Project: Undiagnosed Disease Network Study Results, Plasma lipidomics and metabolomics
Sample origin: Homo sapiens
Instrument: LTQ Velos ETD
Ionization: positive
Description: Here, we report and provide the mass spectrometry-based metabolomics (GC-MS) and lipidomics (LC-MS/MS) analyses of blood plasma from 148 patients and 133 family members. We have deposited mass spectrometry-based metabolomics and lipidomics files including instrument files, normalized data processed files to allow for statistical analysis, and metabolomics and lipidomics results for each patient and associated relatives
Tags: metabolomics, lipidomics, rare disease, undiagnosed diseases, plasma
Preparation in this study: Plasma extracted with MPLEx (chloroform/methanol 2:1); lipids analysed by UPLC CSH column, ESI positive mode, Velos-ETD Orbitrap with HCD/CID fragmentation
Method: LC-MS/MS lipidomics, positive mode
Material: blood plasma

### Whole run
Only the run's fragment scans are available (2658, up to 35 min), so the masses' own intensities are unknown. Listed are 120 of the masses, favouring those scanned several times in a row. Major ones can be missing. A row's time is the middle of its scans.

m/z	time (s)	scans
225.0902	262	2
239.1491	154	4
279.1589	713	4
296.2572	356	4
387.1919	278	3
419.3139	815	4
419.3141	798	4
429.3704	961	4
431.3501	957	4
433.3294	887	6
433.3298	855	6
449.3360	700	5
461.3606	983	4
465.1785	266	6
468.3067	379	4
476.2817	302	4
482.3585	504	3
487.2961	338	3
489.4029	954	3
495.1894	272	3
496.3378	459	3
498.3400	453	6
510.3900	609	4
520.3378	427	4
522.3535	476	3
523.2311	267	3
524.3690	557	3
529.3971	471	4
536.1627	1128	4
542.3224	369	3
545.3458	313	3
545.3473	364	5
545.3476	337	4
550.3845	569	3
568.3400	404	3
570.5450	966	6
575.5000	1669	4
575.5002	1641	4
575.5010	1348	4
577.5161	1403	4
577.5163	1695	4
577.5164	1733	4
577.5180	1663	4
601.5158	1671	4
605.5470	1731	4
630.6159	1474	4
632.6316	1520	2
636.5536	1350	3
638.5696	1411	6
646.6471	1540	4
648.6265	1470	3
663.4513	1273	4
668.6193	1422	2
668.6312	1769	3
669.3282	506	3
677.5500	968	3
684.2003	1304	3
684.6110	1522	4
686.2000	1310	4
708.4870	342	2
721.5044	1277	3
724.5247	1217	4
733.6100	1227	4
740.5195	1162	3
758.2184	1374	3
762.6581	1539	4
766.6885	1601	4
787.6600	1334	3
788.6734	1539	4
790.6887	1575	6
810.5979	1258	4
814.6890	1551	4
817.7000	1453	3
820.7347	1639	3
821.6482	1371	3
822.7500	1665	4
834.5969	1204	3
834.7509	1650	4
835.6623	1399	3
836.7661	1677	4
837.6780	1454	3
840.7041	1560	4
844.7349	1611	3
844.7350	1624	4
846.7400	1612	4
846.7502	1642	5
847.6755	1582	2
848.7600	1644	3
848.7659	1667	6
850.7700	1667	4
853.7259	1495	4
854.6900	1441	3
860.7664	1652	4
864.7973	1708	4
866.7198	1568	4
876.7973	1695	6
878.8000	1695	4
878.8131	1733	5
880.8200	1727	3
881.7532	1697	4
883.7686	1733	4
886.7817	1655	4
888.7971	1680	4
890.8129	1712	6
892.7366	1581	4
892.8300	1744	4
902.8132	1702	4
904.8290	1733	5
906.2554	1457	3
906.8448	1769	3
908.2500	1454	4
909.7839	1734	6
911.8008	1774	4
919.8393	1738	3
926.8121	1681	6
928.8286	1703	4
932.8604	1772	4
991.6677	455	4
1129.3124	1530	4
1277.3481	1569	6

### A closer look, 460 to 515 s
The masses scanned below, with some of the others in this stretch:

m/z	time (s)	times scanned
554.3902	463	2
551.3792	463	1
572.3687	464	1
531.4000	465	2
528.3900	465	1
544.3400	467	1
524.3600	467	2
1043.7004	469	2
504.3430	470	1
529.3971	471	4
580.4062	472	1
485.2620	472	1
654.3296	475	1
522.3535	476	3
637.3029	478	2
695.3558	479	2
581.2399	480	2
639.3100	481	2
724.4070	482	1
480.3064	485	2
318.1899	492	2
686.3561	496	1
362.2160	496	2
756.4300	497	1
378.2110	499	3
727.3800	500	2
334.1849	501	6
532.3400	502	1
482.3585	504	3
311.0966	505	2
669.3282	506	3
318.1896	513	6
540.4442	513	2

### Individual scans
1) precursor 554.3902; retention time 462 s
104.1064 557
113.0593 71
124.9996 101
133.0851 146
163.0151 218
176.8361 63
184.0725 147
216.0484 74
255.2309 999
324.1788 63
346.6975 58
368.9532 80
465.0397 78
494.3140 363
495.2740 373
Ion formula probably C26H57N3O7P+. A better scan would help confirm this. Confidence 0.70.
Fragment ions: 255.2309 C16H31O2+ | 184.0725 C5H15NO4P+ | 163.0151 C5H8O4P+ | 124.9996 C2H6O4P+ | 113.0593 C6H9O2+ | 104.1064 C5H14NO+

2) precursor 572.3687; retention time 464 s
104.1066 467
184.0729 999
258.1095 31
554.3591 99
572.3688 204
Lipid: LPC 22:4 (C30H54NO7P, [M+H]+). The chain is known only by its carbons and double bonds.
Fragment ions: 572.3688 precursor | 554.3591 C30H53NO6P+ (loss of H2O) | 184.0729 C5H15NO4P+ | 104.1066 C5H14NO+

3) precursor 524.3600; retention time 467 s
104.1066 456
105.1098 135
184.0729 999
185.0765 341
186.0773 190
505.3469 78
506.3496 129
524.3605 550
Composition C26H53NO7P+; not identified further. Confidence 0.98. Likely class: Glycerophospholipids. The selected precursor is its M+2 isotope peak.

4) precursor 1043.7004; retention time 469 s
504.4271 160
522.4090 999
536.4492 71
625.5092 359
Composition C52H105N2O14P2+; not identified further. A better scan would help confirm this. Some main peaks are unassigned, so the spectrum may be mixed.

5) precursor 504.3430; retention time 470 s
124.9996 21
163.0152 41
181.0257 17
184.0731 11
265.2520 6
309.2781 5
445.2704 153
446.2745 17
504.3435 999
Composition C26H51NO6P+; not identified further. Confidence 0.98. Likely class: Glycerophospholipids.
Fragment ions: 504.3435 precursor | 445.2704 C23H42O6P+ (loss of C3H9N) | 265.2520 C18H33O+ | 184.0731 C5H15NO4P+ | 181.0257 C5H10O5P+ | 163.0152 C5H8O4P+ | 124.9996 C2H6O4P+

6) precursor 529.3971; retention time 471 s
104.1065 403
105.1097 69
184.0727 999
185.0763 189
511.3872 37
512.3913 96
Candidate ion formulas, none certain: C25H58N2O7P+ 0.13. By mass alone: 104.1065 C5H14NO+.

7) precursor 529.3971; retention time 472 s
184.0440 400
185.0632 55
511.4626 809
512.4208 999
Ion formula probably C32H53N2O4+. A better scan would help confirm this. Some main peaks are unassigned, so the spectrum may be mixed.

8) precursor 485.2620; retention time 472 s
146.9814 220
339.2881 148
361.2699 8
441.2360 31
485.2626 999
Likely formula C23H43O7P ([M+Na]+, ion C23H43NaO7P+). Confidence 0.95. Likely class: Glycerophospholipids.
Fragment ions: 485.2626 precursor | 441.2360 C21H39NaO6P+ (loss of C2H4O) | 339.2881 C21H39O3+ | 146.9814 C2H5NaO4P+
Structure candidates for C23H43O7P [M+Na]+, most likely first: CCCCCCCCC=CCCCCCCCC(=O)OCC(O)COP1(=O)OCCO1 (in silico) 0.17 | C=COP(=O)(O)OCC(O)COC(=O)CCCCCCCC=CCCCCCCCC (in silico) 0.03 | other 0.80

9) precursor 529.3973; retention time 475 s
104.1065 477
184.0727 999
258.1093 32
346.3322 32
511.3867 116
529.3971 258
Candidate ion formulas, none certain: C32H53N2O4+ 0.82; C25H58N2O7P+ 0.15. Top candidate: [M+H]+ of C32H52N2O4. Under C32H53N2O4+: assigned ions: 511.3867 C32H51N2O3+, 104.1065 C5H14NO+. Neutral losses: H2O to 511.3867.

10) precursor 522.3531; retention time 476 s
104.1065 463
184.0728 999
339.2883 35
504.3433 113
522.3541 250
lysophosphatidylcholine; LPC 18:1; C26H52NO7P; [M+H]+. The chain is known only by its carbons and double bonds.
Fragment ions: 522.3541 precursor | 504.3433 C26H51NO6P+ (loss of H2O) | 184.0728 C5H15NO4P+ | 104.1065 C5H14NO+

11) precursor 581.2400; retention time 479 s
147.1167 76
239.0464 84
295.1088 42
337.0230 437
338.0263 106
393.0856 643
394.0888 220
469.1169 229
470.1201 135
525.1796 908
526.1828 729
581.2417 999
Neutral losses: C4H8 to 525.1796. By mass alone: 147.1167 C11H15+.

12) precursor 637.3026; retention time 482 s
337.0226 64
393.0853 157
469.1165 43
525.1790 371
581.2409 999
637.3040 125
Ion formula probably C33H51O8P2+. Another ion of the same compound would help confirm this. Confidence 0.72.
Fragment ions: 637.3040 precursor | 581.2409 C29H43O8P2+ (loss of C4H8) | 525.1790 C25H35O8P2+ | 469.1165 C21H27O8P2+ | 393.0853 C15H23O8P2+ | 337.0226 C11H15O8P2+

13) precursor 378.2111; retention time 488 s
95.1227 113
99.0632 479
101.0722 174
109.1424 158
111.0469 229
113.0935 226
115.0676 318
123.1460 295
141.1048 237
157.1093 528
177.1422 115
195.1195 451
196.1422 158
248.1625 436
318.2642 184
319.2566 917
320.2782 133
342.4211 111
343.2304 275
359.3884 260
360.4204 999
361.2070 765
Ion formula probably C17H32NO8+. A better scan would help confirm this. Some main peaks are unassigned, so the spectrum may be mixed.

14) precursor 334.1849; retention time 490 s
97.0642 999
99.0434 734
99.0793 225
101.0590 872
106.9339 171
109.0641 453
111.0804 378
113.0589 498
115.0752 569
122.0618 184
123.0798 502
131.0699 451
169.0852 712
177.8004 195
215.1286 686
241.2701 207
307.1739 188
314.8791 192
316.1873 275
Ion formula probably C15H28NO7+. The call may need more than this one scan. Confidence 0.80.
Fragment ions: 307.1739 C14H27O7+ (loss of HCN) | 169.0852 C9H13O3+ | 131.0699 C6H11O3+ | 123.0798 C8H11O+ | 115.0752 C6H11O2+ | 113.0589 C6H9O2+ | 111.0804 C7H11O+ | 109.0641 C7H9O+ | 101.0590 C5H9O2+ | 99.0793 C6H11O+ | 99.0434 C5H7O2+ | 97.0642 C6H9O+

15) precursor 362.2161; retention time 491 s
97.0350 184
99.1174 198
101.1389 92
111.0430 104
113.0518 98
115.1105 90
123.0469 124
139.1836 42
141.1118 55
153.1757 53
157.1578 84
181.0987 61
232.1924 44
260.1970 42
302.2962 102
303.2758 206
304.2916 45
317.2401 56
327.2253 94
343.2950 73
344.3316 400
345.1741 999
Composition C17H32NO7+; not identified further. A better scan would help confirm this. Some main peaks are unassigned, so the spectrum may be mixed.

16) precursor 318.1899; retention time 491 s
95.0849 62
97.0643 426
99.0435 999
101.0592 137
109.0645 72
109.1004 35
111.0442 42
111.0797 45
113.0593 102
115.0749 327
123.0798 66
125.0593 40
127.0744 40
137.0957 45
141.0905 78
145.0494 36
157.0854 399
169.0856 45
Likely formula C15H24O6 ([M+NH4]+, ion C15H28NO6+). Confidence 0.88.
Fragment ions: 169.0856 C9H13O3+ | 157.0854 C8H13O3+ | 141.0905 C8H13O2+ | 137.0957 C9H13O+ | 127.0744 C7H11O2+ | 125.0593 C7H9O2+ | 123.0798 C8H11O+ | 115.0749 C6H11O2+ | 113.0593 C6H9O2+ | 111.0797 C7H11O+ | 111.0442 C6H7O2+ | 109.0645 C7H9O+ | 101.0592 C5H9O2+ | 99.0435 C5H7O2+ | 97.0643 C6H9O+ | 95.0849 C7H11+
Structure candidates for C15H24O6 [M+NH4]+, most likely first: CC=COC1C(C2COC(C)(C)O2)OC2OC(C)(C)OC21 0.11 | other 0.89

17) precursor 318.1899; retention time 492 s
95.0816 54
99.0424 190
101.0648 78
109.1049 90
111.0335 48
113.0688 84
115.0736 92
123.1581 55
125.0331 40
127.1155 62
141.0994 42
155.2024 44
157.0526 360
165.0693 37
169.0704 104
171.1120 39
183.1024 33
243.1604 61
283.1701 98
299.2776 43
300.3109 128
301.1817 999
Composition C15H28NO6+; not identified further. A better scan would help confirm this. Some main peaks are unassigned, so the spectrum may be mixed.

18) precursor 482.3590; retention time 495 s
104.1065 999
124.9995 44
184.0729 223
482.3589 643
Likely the lipid LPC O-16:0 (C24H52NO6P, [M+H]+). Confidence 0.84.
Fragment ions: 482.3589 precursor | 184.0729 C5H15NO4P+ | 124.9995 C2H6O4P+ | 104.1065 C5H14NO+

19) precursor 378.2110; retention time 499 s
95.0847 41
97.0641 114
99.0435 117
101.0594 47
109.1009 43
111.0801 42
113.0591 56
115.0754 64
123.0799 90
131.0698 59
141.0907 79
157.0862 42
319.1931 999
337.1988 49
Ion formula probably C17H32NO8+. A better scan would help confirm this.

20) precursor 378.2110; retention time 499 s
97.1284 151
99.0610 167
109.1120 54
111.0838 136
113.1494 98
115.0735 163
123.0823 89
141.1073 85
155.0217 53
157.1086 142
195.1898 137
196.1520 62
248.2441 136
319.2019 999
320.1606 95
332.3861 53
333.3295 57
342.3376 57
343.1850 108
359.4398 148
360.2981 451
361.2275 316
Ion formula probably C17H32NO8+. A better scan would help confirm this.

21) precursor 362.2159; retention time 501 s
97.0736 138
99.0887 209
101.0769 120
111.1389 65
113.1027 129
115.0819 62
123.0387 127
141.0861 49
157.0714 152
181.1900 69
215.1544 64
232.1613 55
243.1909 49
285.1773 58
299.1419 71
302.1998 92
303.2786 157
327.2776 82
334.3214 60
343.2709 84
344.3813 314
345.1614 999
Composition C17H32NO7+; not identified further. A better scan would help confirm this. Some main peaks are unassigned, so the spectrum may be mixed.

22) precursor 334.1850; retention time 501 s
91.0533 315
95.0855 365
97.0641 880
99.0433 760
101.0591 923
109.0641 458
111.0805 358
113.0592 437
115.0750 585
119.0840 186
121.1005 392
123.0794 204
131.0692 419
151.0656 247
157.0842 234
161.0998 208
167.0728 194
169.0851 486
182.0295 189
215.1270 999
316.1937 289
Ion formula probably C15H28NO7+. The call may need more than this one scan. Confidence 0.79.
Fragment ions: 215.1270 C11H19O4+ | 182.0295 C4H8NO7+ | 169.0851 C9H13O3+ | 167.0728 C12H9N+• | 131.0692 C6H11O3+ | 123.0794 C8H11O+ | 121.1005 C9H13+ | 115.0750 C6H11O2+ | 113.0592 C6H9O2+ | 111.0805 C7H11O+ | 109.0641 C7H9O+ | 101.0591 C5H9O2+ | 99.0433 C5H7O2+ | 97.0641 C6H9O+ | 95.0855 C7H11+ | 91.0533 C7H7+

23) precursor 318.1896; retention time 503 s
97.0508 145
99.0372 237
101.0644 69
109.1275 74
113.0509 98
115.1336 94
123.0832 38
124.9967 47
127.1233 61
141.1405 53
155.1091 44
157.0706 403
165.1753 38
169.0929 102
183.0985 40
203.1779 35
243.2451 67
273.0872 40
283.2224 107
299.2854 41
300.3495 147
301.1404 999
Composition C15H28NO6+; not identified further. A better scan would help confirm this. Some main peaks are unassigned, so the spectrum may be mixed.

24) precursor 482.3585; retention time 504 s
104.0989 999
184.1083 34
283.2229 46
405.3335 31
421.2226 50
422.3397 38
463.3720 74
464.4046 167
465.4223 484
Composition C24H53NO6P+; not identified further. A better scan would help confirm this. Some main peaks are unassigned, so the spectrum may be mixed.

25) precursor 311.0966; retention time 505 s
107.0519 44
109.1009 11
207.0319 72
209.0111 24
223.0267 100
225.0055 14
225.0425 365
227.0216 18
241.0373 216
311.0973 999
Reads as siloxane background ion. Confidence 0.95.

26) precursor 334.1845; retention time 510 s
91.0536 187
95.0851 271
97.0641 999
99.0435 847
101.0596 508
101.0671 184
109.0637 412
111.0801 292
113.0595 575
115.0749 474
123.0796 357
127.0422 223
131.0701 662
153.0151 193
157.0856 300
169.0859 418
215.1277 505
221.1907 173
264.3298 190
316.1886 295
Ion formula probably C15H28NO7+. The call may need more than this one scan. Confidence 0.80.
Fragment ions: 215.1277 C11H19O4+ | 169.0859 C9H13O3+ | 157.0856 C8H13O3+ | 131.0701 C6H11O3+ | 123.0796 C8H11O+ | 115.0749 C6H11O2+ | 113.0595 C6H9O2+ | 111.0801 C7H11O+ | 109.0637 C7H9O+ | 101.0596 C5H9O2+ | 99.0435 C5H7O2+ | 97.0641 C6H9O+ | 95.0851 C7H11+ | 91.0536 C7H7+

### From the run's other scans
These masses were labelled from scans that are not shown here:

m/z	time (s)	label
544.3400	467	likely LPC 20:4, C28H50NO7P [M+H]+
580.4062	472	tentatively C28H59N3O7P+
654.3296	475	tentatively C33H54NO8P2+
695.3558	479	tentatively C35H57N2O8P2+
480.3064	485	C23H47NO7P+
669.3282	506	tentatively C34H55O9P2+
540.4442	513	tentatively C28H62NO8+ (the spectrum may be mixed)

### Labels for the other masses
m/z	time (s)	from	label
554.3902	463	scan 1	tentatively C26H57N3O7P+
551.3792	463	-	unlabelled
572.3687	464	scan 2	LPC 22:4, C30H54NO7P [M+H]+
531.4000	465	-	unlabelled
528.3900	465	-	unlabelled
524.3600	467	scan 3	perhaps an isotope peak of C26H53NO7P+
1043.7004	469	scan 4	probably C52H105N2O14P2+ (the spectrum may be mixed)
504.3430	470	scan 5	C26H51NO6P+
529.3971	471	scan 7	tentatively C32H53N2O4+ (the spectrum may be mixed)
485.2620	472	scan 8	probably C23H43O7P [M+Na]+
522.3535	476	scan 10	LPC 18:1, C26H52NO7P [M+H]+
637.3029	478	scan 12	tentatively C33H51O8P2+
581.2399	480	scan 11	unlabelled
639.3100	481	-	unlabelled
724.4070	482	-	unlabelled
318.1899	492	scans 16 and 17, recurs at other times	probably C15H24O6 [M+NH4]+ (perhaps background, or a peak's tail)
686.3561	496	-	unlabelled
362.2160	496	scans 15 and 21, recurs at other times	probably C17H32NO7+ (the spectrum may be mixed) (perhaps background, or a peak's tail)
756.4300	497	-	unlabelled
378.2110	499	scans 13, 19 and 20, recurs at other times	tentatively C17H32NO8+ (the spectrum may be mixed) (perhaps background, or a peak's tail)
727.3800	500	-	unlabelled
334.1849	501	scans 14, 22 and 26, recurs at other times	tentatively C15H28NO7+ (perhaps background, or a peak's tail)
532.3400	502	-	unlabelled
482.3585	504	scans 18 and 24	likely LPC O-16:0, C24H52NO6P [M+H]+
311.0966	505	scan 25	probably a siloxane background ion
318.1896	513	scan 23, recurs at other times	probably C15H28NO6+ (the spectrum may be mixed) (perhaps background, or a peak's tail)